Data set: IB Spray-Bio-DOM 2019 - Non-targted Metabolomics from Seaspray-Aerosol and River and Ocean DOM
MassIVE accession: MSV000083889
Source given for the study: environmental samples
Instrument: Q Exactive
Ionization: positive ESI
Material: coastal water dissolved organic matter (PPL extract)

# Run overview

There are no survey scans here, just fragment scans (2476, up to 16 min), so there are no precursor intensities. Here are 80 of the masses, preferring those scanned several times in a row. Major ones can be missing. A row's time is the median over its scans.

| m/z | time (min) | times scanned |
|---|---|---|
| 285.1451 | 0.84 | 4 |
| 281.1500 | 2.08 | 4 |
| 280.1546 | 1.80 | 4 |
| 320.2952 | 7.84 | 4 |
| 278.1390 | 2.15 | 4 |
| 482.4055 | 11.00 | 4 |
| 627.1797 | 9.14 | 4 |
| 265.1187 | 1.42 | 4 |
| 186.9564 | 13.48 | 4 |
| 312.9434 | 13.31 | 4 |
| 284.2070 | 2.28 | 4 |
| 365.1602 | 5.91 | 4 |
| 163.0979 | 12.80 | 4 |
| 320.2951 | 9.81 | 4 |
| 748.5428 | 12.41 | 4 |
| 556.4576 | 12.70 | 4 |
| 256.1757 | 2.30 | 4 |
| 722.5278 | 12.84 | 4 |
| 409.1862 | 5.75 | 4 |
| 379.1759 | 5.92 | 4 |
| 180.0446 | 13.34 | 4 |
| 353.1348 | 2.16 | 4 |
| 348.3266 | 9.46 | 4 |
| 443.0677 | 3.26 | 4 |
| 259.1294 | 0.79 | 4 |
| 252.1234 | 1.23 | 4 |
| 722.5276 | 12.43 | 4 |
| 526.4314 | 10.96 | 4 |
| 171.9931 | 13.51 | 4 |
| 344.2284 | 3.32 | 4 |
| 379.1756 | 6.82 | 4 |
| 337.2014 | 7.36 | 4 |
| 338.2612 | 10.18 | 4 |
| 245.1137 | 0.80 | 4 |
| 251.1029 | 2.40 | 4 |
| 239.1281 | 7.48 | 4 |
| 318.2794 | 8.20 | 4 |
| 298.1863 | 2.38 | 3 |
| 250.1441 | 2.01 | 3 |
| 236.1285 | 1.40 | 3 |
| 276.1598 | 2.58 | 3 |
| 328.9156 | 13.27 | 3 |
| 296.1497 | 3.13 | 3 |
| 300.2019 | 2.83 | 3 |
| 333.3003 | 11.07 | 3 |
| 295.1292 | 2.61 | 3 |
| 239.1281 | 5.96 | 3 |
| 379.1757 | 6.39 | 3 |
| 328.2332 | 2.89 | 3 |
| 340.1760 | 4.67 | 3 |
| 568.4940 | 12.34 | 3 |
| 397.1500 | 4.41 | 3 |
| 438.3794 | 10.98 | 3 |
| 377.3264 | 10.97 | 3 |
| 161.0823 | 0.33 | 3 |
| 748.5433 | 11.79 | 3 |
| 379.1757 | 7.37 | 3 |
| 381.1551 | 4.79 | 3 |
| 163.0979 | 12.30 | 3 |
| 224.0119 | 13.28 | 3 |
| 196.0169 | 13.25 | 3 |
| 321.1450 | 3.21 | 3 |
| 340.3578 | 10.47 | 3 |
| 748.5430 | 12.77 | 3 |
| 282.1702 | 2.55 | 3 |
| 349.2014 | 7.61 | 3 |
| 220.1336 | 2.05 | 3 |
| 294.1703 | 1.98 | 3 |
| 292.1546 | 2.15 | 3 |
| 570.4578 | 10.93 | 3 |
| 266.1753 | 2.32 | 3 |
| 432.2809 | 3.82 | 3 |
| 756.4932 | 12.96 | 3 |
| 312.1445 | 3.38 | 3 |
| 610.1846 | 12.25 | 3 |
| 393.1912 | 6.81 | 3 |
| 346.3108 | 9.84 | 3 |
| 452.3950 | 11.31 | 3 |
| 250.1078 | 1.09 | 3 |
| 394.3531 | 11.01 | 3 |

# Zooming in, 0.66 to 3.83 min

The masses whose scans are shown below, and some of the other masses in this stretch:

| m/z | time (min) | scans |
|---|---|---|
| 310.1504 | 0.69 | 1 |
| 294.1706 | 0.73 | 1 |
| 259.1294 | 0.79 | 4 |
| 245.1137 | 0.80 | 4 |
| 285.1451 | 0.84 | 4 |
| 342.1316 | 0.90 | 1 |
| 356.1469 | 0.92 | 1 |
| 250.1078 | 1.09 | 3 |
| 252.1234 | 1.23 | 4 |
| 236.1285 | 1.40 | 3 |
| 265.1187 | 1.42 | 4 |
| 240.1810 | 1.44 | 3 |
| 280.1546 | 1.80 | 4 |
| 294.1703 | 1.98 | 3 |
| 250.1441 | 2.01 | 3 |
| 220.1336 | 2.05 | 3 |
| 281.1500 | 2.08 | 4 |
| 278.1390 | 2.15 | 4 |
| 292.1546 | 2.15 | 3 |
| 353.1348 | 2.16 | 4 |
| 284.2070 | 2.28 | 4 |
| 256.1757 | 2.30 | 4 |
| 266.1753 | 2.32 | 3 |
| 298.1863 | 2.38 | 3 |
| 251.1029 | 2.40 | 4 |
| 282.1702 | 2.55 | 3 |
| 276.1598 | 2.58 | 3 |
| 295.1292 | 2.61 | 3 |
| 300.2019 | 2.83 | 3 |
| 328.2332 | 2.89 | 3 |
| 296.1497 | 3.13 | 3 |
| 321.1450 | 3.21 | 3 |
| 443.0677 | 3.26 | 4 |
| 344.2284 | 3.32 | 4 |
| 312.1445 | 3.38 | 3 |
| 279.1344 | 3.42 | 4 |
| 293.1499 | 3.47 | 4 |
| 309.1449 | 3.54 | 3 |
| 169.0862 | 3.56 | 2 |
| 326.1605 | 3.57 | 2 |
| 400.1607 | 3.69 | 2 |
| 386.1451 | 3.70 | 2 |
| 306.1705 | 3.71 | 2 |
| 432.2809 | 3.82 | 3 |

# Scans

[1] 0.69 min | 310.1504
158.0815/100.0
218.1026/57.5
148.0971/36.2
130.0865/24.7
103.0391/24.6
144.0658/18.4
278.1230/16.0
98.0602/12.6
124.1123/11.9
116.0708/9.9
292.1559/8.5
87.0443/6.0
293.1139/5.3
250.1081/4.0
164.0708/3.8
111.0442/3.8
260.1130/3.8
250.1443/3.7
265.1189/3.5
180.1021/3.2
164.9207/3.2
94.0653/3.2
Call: Likely formula C12H23NO8 ([M+H]+, ion C12H24NO8+).
Peaks: 87.0443 = C4H7O2+; 98.0602 = C5H8NO+; 103.0391 = C4H7O3+; 116.0708 = C5H10NO2+; 124.1123 = C8H14N+; 130.0865 = C6H12NO2+; 144.0658 = C6H10NO3+; 148.0971 = C6H14NO3+; 158.0815 = C7H12NO3+; 218.1026 = C9H16NO5+ loss of C3H8O3; 278.1230 = C11H20NO7+ loss of CH4O
Structure candidates for C12H23NO8 [M+H]+, most likely first: COC1OC(CC2(CO)NCC(O)C2O)C(O)C(O)C1O: 0.07; COC1OC(CN2CC(O)C(O)C2CO)C(O)C(O)C1O: 0.05; none of these: 0.88

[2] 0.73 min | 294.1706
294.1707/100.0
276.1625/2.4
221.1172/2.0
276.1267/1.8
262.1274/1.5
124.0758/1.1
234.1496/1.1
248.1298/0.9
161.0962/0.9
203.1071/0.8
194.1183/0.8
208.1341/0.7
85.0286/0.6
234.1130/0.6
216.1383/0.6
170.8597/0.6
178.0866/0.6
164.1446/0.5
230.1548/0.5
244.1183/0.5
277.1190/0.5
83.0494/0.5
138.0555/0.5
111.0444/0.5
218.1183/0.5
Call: Ion formula probably C16H24NO4+. A better scan would help confirm this.
Peaks: 83.0494 = C5H7O+; 85.0286 = C4H5O2+; 111.0444 = C6H7O2+; 124.0758 = C7H10NO+; 138.0555 = C7H8NO2+; 161.0962 = C11H13O+; 178.0866 = C10H12NO2+; 194.1183 = C11H16NO2+; 203.1071 = C13H15O2+ loss of C3H9NO2; 208.1341 = C12H18NO2+ loss of C4H6O2; 216.1383 = C14H18NO+ loss of C2H6O3; 218.1183 = C13H16NO2+ loss of C3H8O2; 221.1172 = C13H17O3+ loss of C3H7NO; 230.1548 = C15H20NO+ loss of CH2O2 + H2O; 234.1130 = C13H16NO3+ loss of C3H8O; 234.1496 = C14H20NO2+ loss of C2H4O2; 294.1707 = C16H24NO4+ (precursor)

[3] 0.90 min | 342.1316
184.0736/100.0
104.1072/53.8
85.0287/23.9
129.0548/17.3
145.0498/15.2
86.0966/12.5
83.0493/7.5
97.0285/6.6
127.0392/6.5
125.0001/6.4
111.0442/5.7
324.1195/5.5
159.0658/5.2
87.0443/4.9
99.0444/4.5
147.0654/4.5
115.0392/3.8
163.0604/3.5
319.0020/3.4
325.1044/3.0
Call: Likely formula C12H24NO8P ([M+H]+, ion C12H25NO8P+). Class: Glycerophospholipids.
Peaks: 83.0493 = C5H7O+; 85.0287 = C4H5O2+; 86.0966 = C5H12N+; 87.0443 = C4H7O2+; 97.0285 = C5H5O2+; 99.0444 = C5H7O2+; 104.1072 = C5H14NO+; 111.0442 = C6H7O2+; 125.0001 = C2H6O4P+; 127.0392 = C6H7O3+; 129.0548 = C6H9O3+; 145.0498 = C6H9O4+; 147.0654 = C6H11O4+; 159.0658 = C7H11O4+; 184.0736 = C5H15NO4P+
Structure candidates for C12H24NO8P [M+H]+, most likely first: CC(=O)OCC(COP(=O)([O-])OCC[N+](C)(C)C)OC(C)=O: 0.10; none of these: 0.90

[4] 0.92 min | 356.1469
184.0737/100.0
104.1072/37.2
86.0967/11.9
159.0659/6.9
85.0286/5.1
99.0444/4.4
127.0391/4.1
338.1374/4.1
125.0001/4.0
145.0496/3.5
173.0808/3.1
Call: Tentatively the lipid LPC 5:1;O (C13H26NO8P, [M+H]+).
Peaks: 85.0286 = C4H5O2+; 86.0967 = C5H12N+; 99.0444 = C5H7O2+; 104.1072 = C5H14NO+; 127.0391 = C6H7O3+; 159.0659 = C7H11O4+; 184.0737 = C5H15NO4P+; 338.1374 = C13H25NO7P+ loss of H2O

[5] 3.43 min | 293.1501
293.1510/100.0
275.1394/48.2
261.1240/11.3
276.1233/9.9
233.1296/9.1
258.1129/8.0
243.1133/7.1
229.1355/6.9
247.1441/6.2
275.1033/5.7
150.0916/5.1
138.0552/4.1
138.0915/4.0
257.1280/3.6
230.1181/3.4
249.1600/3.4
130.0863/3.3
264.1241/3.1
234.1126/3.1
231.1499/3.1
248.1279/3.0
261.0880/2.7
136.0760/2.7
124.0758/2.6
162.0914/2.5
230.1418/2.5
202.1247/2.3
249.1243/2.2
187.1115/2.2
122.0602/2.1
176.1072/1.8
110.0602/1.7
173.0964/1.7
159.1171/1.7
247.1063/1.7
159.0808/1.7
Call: Composition C15H21N2O4+; not identified further.
Peaks: 122.0602 = C7H8NO+; 124.0758 = C7H10NO+; 130.0863 = C6H12NO2+; 136.0760 = C8H10NO+; 138.0552 = C7H8NO2+; 138.0915 = C8H12NO+; 150.0916 = C9H12NO+; 162.0914 = C10H12NO+; 187.1115 = C13H15O+; 230.1181 = C14H16NO2+ loss of CH5NO2; 231.1499 = C14H19N2O+ loss of CH2O3; 233.1296 = C13H17N2O2+ loss of C2H4O2; 234.1126 = C13H16NO3+ loss of C2H5NO; 243.1133 = C14H15N2O2+; 247.1441 = C14H19N2O2+ loss of CH2O2; 248.1279 = C14H18NO3+ loss of CH3NO; 249.1243 = C13H17N2O3+ loss of C2H4O; 249.1600 = C14H21N2O2+ loss of CO2; 257.1280 = C15H17N2O2+ loss of 2 H2O; 258.1129 = C15H16NO3+ loss of H2O + NH3; 261.1240 = C14H17N2O3+ loss of CH4O; 264.1241 = C14H18NO4+ loss of CH3N; 275.1394 = C15H19N2O3+ loss of H2O; 276.1233 = C15H18NO4+ loss of NH3; 293.1510 = C15H21N2O4+ (precursor)

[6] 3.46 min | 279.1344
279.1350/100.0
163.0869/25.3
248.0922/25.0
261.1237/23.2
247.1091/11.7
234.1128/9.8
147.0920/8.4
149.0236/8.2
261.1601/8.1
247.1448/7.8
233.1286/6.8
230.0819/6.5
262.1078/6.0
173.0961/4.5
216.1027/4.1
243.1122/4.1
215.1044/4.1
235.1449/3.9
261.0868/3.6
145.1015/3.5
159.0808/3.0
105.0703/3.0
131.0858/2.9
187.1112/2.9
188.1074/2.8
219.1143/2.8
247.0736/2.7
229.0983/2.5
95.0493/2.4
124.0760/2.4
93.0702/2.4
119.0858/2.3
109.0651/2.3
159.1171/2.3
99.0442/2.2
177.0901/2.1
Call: Composition C14H19N2O4+; not identified further.
Peaks: 93.0702 = C7H9+; 95.0493 = C6H7O+; 99.0442 = C5H7O2+; 105.0703 = C8H9+; 109.0651 = C7H9O+; 119.0858 = C9H11+; 124.0760 = C7H10NO+; 131.0858 = C10H11+; 145.1015 = C11H13+; 147.0920 = C9H11N2+; 149.0236 = C8H5O3+; 159.0808 = C11H11O+; 159.1171 = C12H15+; 163.0869 = C9H11N2O+; 173.0961 = C12H13O+; 187.1112 = C13H15O+ loss of CH4N2O3; 188.1074 = C12H14NO+ loss of C2H5NO3; 216.1027 = C13H14NO2+ loss of CH5NO2; 229.0983 = C13H13N2O2+; 230.0819 = C13H12NO3+; 233.1286 = C13H17N2O2+ loss of CH2O2; 234.1128 = C13H16NO3+ loss of CH3NO; 235.1449 = C13H19N2O2+ loss of CO2; 243.1122 = C14H15N2O2+ loss of 2 H2O; 248.0922 = C13H14NO4+ loss of CH5N; 261.1237 = C14H17N2O3+ loss of H2O; 262.1078 = C14H16NO4+ loss of NH3; 279.1350 = C14H19N2O4+ (precursor)

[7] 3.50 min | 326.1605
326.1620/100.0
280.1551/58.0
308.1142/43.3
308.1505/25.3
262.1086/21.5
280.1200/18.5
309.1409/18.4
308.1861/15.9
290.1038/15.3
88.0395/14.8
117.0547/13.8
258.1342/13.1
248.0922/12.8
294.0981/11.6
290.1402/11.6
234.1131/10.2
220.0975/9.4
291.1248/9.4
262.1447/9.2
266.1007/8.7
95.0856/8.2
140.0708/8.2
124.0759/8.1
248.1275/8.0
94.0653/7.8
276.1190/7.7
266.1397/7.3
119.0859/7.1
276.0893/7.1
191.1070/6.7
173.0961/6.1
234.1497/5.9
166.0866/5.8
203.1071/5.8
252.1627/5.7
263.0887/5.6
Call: Likely formula C16H23NO6 ([M+H]+, ion C16H24NO6+).
Peaks: 88.0395 = C3H6NO2+; 94.0653 = C6H8N+; 95.0856 = C7H11+; 117.0547 = C5H9O3+; 119.0859 = C9H11+; 124.0759 = C7H10NO+; 140.0708 = C7H10NO2+; 166.0866 = C9H12NO2+; 173.0961 = C12H13O+; 191.1070 = C12H15O2+; 203.1071 = C13H15O2+; 220.0975 = C12H14NO3+; 234.1131 = C13H16NO3+ loss of C3H8O3; 234.1497 = C14H20NO2+ loss of C2H4O4; 248.0922 = C13H14NO4+; 248.1275 = C14H18NO3+ loss of C2H6O3; 258.1342 = C12H20NO5+ loss of C4H4O; 262.1086 = C14H16NO4+; 262.1447 = C15H20NO3+ loss of CH2O2 + H2O; 266.1397 = C14H20NO4+ loss of C2H4O2; 280.1551 = C15H22NO4+ loss of CH2O2; 308.1505 = C16H22NO5+ loss of H2O; 326.1620 = C16H24NO6+ (precursor)

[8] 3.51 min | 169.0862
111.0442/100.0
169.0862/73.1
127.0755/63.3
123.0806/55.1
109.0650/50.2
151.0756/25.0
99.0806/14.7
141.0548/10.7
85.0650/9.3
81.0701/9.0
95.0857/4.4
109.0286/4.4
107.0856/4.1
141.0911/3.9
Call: Likely formula C9H12O3 ([M+H]+, ion C9H13O3+).
Peaks: 81.0701 = C6H9+ loss of C3H4O3; 85.0650 = C5H9O+ loss of C4H4O2; 95.0857 = C7H11+ loss of C2H2O3; 99.0806 = C6H11O+ loss of C3H2O2; 107.0856 = C8H11+ loss of CH2O3; 109.0286 = C6H5O2+ loss of C3H8O; 109.0650 = C7H9O+ loss of C2H4O2; 111.0442 = C6H7O2+ loss of C3H6O; 123.0806 = C8H11O+ loss of CH2O2; 127.0755 = C7H11O2+ loss of C2H2O; 141.0548 = C7H9O3+ loss of C2H4; 151.0756 = C9H11O2+ loss of H2O; 169.0862 = C9H13O3+ (precursor)
Structure candidates for C9H12O3 [M+H]+, most likely first: 3-methyl-2-(3-oxobutyl)-2H-furan-5-one, CC(=O)CCC1OC(=O)C=C1C: 0.22; 3,5-dimethyl-5-(2-oxopropyl)furan-2-one, CC(=O)CC1(C)C=C(C)C(=O)O1: 0.04; 8-oxaspiro[4.5]decane-7,9-dione, O=C1CC2(CCCC2)CC(=O)O1: 0.03; none of these: 0.71

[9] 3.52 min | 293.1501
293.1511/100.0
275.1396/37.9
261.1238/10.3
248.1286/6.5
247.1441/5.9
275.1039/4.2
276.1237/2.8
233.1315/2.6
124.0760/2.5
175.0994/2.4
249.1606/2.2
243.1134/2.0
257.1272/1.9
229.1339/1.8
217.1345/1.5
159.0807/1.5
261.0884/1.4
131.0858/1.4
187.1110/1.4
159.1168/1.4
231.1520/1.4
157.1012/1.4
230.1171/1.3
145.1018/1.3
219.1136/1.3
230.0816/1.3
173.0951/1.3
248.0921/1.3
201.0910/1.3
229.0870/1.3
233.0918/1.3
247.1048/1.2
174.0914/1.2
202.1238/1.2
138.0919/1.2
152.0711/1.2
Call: Likely formula C15H20N2O4 ([M+H]+, ion C15H21N2O4+).
Peaks: 124.0760 = C7H10NO+; 229.1339 = C14H17N2O+ loss of CH2O2 + H2O; 243.1134 = C14H15N2O2+; 247.1441 = C14H19N2O2+ loss of CH2O2; 248.1286 = C14H18NO3+ loss of CH3NO; 249.1606 = C14H21N2O2+ loss of CO2; 261.1238 = C14H17N2O3+ loss of CH4O; 275.1396 = C15H19N2O3+ loss of H2O; 276.1237 = C15H18NO4+ loss of NH3; 293.1511 = C15H21N2O4+ (precursor)
Structure candidates for C15H20N2O4 [M+H]+, most likely first: Bripiodionen, CC(C)C1OC(=C2C(=O)C(CC(N)=O)N=C2O)C=CC1C: 0.06; Epiderstatin, CC1CC(C)C(O)=NC1=CC(=O)CC1CC(=O)N=C(O)C1: 0.05; none of these: 0.89

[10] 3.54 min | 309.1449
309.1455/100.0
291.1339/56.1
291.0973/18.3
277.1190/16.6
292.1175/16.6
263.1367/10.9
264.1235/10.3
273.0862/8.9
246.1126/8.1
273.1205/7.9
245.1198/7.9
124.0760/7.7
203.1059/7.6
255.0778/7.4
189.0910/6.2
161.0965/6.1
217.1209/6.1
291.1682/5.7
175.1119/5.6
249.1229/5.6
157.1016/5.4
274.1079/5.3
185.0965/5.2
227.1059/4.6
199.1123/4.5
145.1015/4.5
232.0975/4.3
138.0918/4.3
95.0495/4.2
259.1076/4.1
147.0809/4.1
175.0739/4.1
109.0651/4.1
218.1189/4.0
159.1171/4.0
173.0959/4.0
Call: Composition C15H21N2O5+; not identified further.
Peaks: 95.0495 = C6H7O+; 109.0651 = C7H9O+; 124.0760 = C7H10NO+; 138.0918 = C8H12NO+; 145.1015 = C11H13+; 147.0809 = C10H11O+; 157.1016 = C12H13+; 159.1171 = C12H15+; 161.0965 = C11H13O+; 173.0959 = C12H13O+; 175.1119 = C12H15O+; 185.0965 = C13H13O+; 189.0910 = C12H13O2+; 199.1123 = C14H15O+; 232.0975 = C13H14NO3+ loss of C2H7NO2; 246.1126 = C14H16NO3+ loss of CH5NO2; 249.1229 = C13H17N2O3+ loss of C2H4O2; 259.1076 = C14H15N2O3+; 264.1235 = C14H18NO4+ loss of CH3NO; 274.1079 = C15H16NO4+ loss of H2O + NH3; 277.1190 = C14H17N2O4+ loss of CH4O; 291.1339 = C15H19N2O4+ loss of H2O; 292.1175 = C15H18NO5+ loss of NH3; 309.1455 = C15H21N2O5+ (precursor)

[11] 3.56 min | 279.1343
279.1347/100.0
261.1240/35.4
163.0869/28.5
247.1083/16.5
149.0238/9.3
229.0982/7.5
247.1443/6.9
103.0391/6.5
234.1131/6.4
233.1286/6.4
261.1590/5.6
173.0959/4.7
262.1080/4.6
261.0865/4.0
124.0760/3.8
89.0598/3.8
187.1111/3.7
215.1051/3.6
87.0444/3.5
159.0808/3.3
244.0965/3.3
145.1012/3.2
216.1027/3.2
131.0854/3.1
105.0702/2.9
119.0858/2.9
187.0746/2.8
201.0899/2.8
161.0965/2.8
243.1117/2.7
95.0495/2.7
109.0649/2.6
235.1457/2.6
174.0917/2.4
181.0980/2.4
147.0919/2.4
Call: Ion formula probably C14H19N2O4+.
Peaks: 87.0444 = C4H7O2+; 95.0495 = C6H7O+; 103.0391 = C4H7O3+; 105.0702 = C8H9+; 109.0649 = C7H9O+; 119.0858 = C9H11+; 124.0760 = C7H10NO+; 131.0854 = C10H11+; 145.1012 = C11H13+; 147.0919 = C9H11N2+; 149.0238 = C8H5O3+; 159.0808 = C11H11O+; 161.0965 = C11H13O+; 163.0869 = C9H11N2O+; 173.0959 = C12H13O+; 174.0917 = C11H12NO+; 181.0980 = C9H13N2O2+ loss of C5H6O2; 187.1111 = C13H15O+ loss of CH4N2O3; 216.1027 = C13H14NO2+ loss of CH5NO2; 229.0982 = C13H13N2O2+; 233.1286 = C13H17N2O2+ loss of CH2O2; 234.1131 = C13H16NO3+ loss of CH3NO; 244.0965 = C14H14NO3+ loss of H2O + NH3; 247.1083 = C13H15N2O3+ loss of CH4O; 261.1240 = C14H17N2O3+ loss of H2O; 262.1080 = C14H16NO4+ loss of NH3; 279.1347 = C14H19N2O4+ (precursor)

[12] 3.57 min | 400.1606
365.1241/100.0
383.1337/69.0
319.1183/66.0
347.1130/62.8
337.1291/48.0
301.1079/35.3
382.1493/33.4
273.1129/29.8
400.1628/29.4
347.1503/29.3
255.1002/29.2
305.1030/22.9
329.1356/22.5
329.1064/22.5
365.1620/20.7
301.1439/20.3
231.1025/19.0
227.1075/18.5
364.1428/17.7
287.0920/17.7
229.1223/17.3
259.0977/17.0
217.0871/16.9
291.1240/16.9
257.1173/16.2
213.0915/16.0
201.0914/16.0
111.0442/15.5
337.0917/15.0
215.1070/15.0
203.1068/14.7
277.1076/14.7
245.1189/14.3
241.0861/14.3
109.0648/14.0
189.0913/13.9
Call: Composition C18H26NO9+; not identified further.
Peaks: 109.0648 = C7H9O+; 111.0442 = C6H7O2+; 189.0913 = C12H13O2+; 201.0914 = C13H13O2+; 203.1068 = C13H15O2+; 213.0915 = C14H13O2+; 215.1070 = C14H15O2+; 217.0871 = C13H13O3+; 227.1075 = C15H15O2+; 229.1223 = C15H17O2+; 231.1025 = C14H15O3+; 241.0861 = C15H13O3+; 257.1173 = C16H17O3+; 259.0977 = C15H15O4+; 273.1129 = C16H17O4+; 277.1076 = C15H17O5+; 287.0920 = C16H15O5+; 291.1240 = C16H19O5+; 301.1079 = C17H17O5+; 305.1030 = C16H17O6+; 319.1183 = C17H19O6+; 337.0917 = C16H17O8+; 337.1291 = C17H21O7+ loss of CH5NO2; 347.1130 = C18H19O7+ loss of 2 H2O + NH3; 365.1241 = C18H21O8+ loss of H2O + NH3; 382.1493 = C18H24NO8+ loss of H2O; 383.1337 = C18H23O9+ loss of NH3; 400.1628 = C18H26NO9+ (precursor)

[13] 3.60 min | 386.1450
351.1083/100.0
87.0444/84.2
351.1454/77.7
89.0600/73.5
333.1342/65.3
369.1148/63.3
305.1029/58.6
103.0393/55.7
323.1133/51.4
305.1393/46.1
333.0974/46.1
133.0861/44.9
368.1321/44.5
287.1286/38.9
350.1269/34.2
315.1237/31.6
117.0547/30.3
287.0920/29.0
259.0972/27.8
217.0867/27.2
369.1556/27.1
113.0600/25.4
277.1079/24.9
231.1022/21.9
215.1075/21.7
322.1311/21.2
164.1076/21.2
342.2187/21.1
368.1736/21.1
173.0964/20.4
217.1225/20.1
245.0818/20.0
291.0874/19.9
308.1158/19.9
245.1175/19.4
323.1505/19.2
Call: Composition C17H24NO9+; not identified further.
Peaks: 87.0444 = C4H7O2+; 89.0600 = C4H9O2+; 103.0393 = C4H7O3+; 113.0600 = C6H9O2+; 117.0547 = C5H9O3+; 133.0861 = C6H13O3+; 164.1076 = C10H14NO+; 173.0964 = C12H13O+; 215.1075 = C14H15O2+; 217.0867 = C13H13O3+; 217.1225 = C14H17O2+; 231.1022 = C14H15O3+; 245.0818 = C14H13O4+; 245.1175 = C15H17O3+; 259.0972 = C15H15O4+; 277.1079 = C15H17O5+; 287.0920 = C16H15O5+; 291.0874 = C15H15O6+; 305.1029 = C16H17O6+; 323.1133 = C16H19O7+ loss of CH5NO2; 333.0974 = C17H17O7+ loss of 2 H2O + NH3; 351.1083 = C17H19O8+ loss of H2O + NH3

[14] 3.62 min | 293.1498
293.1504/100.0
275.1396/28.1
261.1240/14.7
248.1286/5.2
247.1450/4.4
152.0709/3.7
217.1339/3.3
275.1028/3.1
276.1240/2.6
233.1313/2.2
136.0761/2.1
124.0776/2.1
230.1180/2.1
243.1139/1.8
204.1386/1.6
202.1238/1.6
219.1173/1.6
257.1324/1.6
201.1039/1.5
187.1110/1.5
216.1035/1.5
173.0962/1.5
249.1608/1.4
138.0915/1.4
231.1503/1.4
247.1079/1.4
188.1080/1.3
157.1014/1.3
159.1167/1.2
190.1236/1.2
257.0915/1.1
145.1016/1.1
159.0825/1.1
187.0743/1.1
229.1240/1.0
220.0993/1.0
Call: Likely formula C15H20N2O4 ([M+H]+, ion C15H21N2O4+).
Peaks: 136.0761 = C8H10NO+; 138.0915 = C8H12NO+; 152.0709 = C8H10NO2+; 157.1014 = C12H13+; 159.1167 = C12H15+; 173.0962 = C12H13O+; 187.1110 = C13H15O+; 188.1080 = C12H14NO+; 190.1236 = C12H16NO+; 202.1238 = C13H16NO+ loss of C2H5NO3; 204.1386 = C13H18NO+ loss of C2H3NO3; 217.1339 = C13H17N2O+ loss of C2H4O3; 230.1180 = C14H16NO2+ loss of CH5NO2; 231.1503 = C14H19N2O+ loss of CH2O3; 243.1139 = C14H15N2O2+; 247.1079 = C13H15N2O3+ loss of C2H6O; 247.1450 = C14H19N2O2+ loss of CH2O2; 248.1286 = C14H18NO3+ loss of CH3NO; 249.1608 = C14H21N2O2+ loss of CO2; 261.1240 = C14H17N2O3+ loss of CH4O; 275.1396 = C15H19N2O3+ loss of H2O; 276.1240 = C15H18NO4+ loss of NH3; 293.1504 = C15H21N2O4+ (precursor)
Structure candidates for C15H20N2O4 [M+H]+, most likely first: Bripiodionen, CC(C)C1OC(=C2C(=O)C(CC(N)=O)N=C2O)C=CC1C: 0.06; Epiderstatin, CC1CC(C)C(O)=NC1=CC(=O)CC1CC(=O)N=C(O)C1: 0.05; none of these: 0.89

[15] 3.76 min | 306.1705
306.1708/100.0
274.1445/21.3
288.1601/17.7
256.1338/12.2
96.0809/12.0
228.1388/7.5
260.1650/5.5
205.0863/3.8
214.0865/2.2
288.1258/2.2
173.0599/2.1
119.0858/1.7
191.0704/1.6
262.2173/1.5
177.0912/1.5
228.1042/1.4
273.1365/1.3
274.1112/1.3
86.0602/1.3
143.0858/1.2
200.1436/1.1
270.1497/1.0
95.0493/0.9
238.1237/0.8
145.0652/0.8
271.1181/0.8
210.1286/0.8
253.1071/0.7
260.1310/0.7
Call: Likely formula C17H23NO4 ([M+H]+, ion C17H24NO4+).
Peaks: 86.0602 = C4H8NO+; 95.0493 = C6H7O+; 96.0809 = C6H10N+; 119.0858 = C9H11+; 143.0858 = C11H11+; 173.0599 = C11H9O2+; 177.0912 = C11H13O2+; 191.0704 = C11H11O3+; 200.1436 = C14H18N+; 205.0863 = C12H13O3+; 228.1388 = C15H18NO+ loss of C2H6O3; 256.1338 = C16H18NO2+; 260.1650 = C16H22NO2+ loss of CH2O2; 270.1497 = C17H20NO2+ loss of 2 H2O; 274.1445 = C16H20NO3+ loss of CH4O; 288.1601 = C17H22NO3+ loss of H2O; 306.1708 = C17H24NO4+ (precursor)

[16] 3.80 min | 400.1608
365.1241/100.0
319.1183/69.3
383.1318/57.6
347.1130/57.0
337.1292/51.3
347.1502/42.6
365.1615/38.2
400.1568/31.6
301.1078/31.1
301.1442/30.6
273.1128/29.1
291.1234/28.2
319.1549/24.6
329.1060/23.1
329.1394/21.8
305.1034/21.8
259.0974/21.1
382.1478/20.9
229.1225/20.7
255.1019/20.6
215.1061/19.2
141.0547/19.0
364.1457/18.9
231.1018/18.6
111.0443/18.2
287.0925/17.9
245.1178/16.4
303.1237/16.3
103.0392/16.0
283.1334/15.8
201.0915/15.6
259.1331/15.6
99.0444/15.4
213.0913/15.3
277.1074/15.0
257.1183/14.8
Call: Likely formula C18H22O9 ([M+NH4]+, ion C18H26NO9+).
Peaks: 99.0444 = C5H7O2+; 103.0392 = C4H7O3+; 111.0443 = C6H7O2+; 141.0547 = C7H9O3+; 201.0915 = C13H13O2+; 213.0913 = C14H13O2+; 215.1061 = C14H15O2+; 229.1225 = C15H17O2+; 231.1018 = C14H15O3+; 245.1178 = C15H17O3+; 255.1019 = C16H15O3+; 257.1183 = C16H17O3+; 259.0974 = C15H15O4+; 259.1331 = C16H19O3+; 273.1128 = C16H17O4+; 277.1074 = C15H17O5+; 287.0925 = C16H15O5+; 291.1234 = C16H19O5+; 301.1078 = C17H17O5+; 303.1237 = C17H19O5+; 305.1034 = C16H17O6+; 319.1183 = C17H19O6+; 337.1292 = C17H21O7+ loss of CH5NO2; 347.1130 = C18H19O7+ loss of 2 H2O + NH3; 365.1241 = C18H21O8+ loss of H2O + NH3; 400.1568 = C18H26NO9+ (precursor)

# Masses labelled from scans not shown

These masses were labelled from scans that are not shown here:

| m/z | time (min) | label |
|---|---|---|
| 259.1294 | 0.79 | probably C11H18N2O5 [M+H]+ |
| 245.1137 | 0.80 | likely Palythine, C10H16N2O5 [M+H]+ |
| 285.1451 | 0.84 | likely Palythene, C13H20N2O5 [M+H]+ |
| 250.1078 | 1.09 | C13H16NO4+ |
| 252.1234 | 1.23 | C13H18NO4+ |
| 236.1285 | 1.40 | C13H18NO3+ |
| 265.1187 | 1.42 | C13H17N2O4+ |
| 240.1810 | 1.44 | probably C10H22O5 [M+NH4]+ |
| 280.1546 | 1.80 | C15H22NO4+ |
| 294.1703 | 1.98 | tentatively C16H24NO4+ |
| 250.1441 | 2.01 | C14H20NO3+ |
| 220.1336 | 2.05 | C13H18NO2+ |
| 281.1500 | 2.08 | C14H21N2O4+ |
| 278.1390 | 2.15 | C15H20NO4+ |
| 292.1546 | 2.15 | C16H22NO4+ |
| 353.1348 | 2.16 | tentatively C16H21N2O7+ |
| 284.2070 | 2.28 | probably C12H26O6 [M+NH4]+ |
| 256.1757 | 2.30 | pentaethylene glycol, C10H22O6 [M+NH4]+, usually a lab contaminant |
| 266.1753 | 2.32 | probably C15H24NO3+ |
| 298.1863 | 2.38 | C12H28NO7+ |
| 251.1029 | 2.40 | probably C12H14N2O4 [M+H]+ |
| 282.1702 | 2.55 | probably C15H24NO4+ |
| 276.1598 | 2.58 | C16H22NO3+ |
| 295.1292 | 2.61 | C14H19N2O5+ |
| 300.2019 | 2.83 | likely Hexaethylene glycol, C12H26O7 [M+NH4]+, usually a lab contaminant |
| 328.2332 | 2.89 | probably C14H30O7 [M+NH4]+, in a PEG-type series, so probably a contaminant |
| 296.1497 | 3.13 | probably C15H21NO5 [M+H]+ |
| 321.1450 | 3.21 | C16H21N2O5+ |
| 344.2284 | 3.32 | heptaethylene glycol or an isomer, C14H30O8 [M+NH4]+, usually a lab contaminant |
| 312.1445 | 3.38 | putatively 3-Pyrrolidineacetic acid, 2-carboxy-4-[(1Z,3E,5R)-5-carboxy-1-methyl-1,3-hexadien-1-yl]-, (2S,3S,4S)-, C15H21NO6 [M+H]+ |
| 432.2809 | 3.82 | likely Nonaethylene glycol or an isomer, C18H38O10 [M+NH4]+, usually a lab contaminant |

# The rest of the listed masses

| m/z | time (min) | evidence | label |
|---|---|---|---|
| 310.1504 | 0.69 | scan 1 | probably C12H23NO8 [M+H]+ |
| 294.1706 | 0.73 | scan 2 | tentatively C16H24NO4+ |
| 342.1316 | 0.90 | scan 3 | probably C12H24NO8P [M+H]+ |
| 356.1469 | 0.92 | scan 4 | tentatively LPC 5:1;O, C13H26NO8P [M+H]+ |
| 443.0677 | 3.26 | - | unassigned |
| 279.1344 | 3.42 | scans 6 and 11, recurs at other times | C14H19N2O4+ (perhaps background, or a peak's tail) |
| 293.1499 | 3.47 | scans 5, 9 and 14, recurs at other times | probably C15H20N2O4 [M+H]+ (perhaps background, or a peak's tail) |
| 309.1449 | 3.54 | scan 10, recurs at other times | C15H21N2O5+ (perhaps background, or a peak's tail) |
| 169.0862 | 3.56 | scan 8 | probably C9H12O3 [M+H]+ |
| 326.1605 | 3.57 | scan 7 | probably C16H23NO6 [M+H]+ |
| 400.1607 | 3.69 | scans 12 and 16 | probably C18H22O9 [M+NH4]+ |
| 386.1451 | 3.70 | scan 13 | C17H24NO9+ |
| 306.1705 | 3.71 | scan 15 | probably C17H23NO4 [M+H]+ |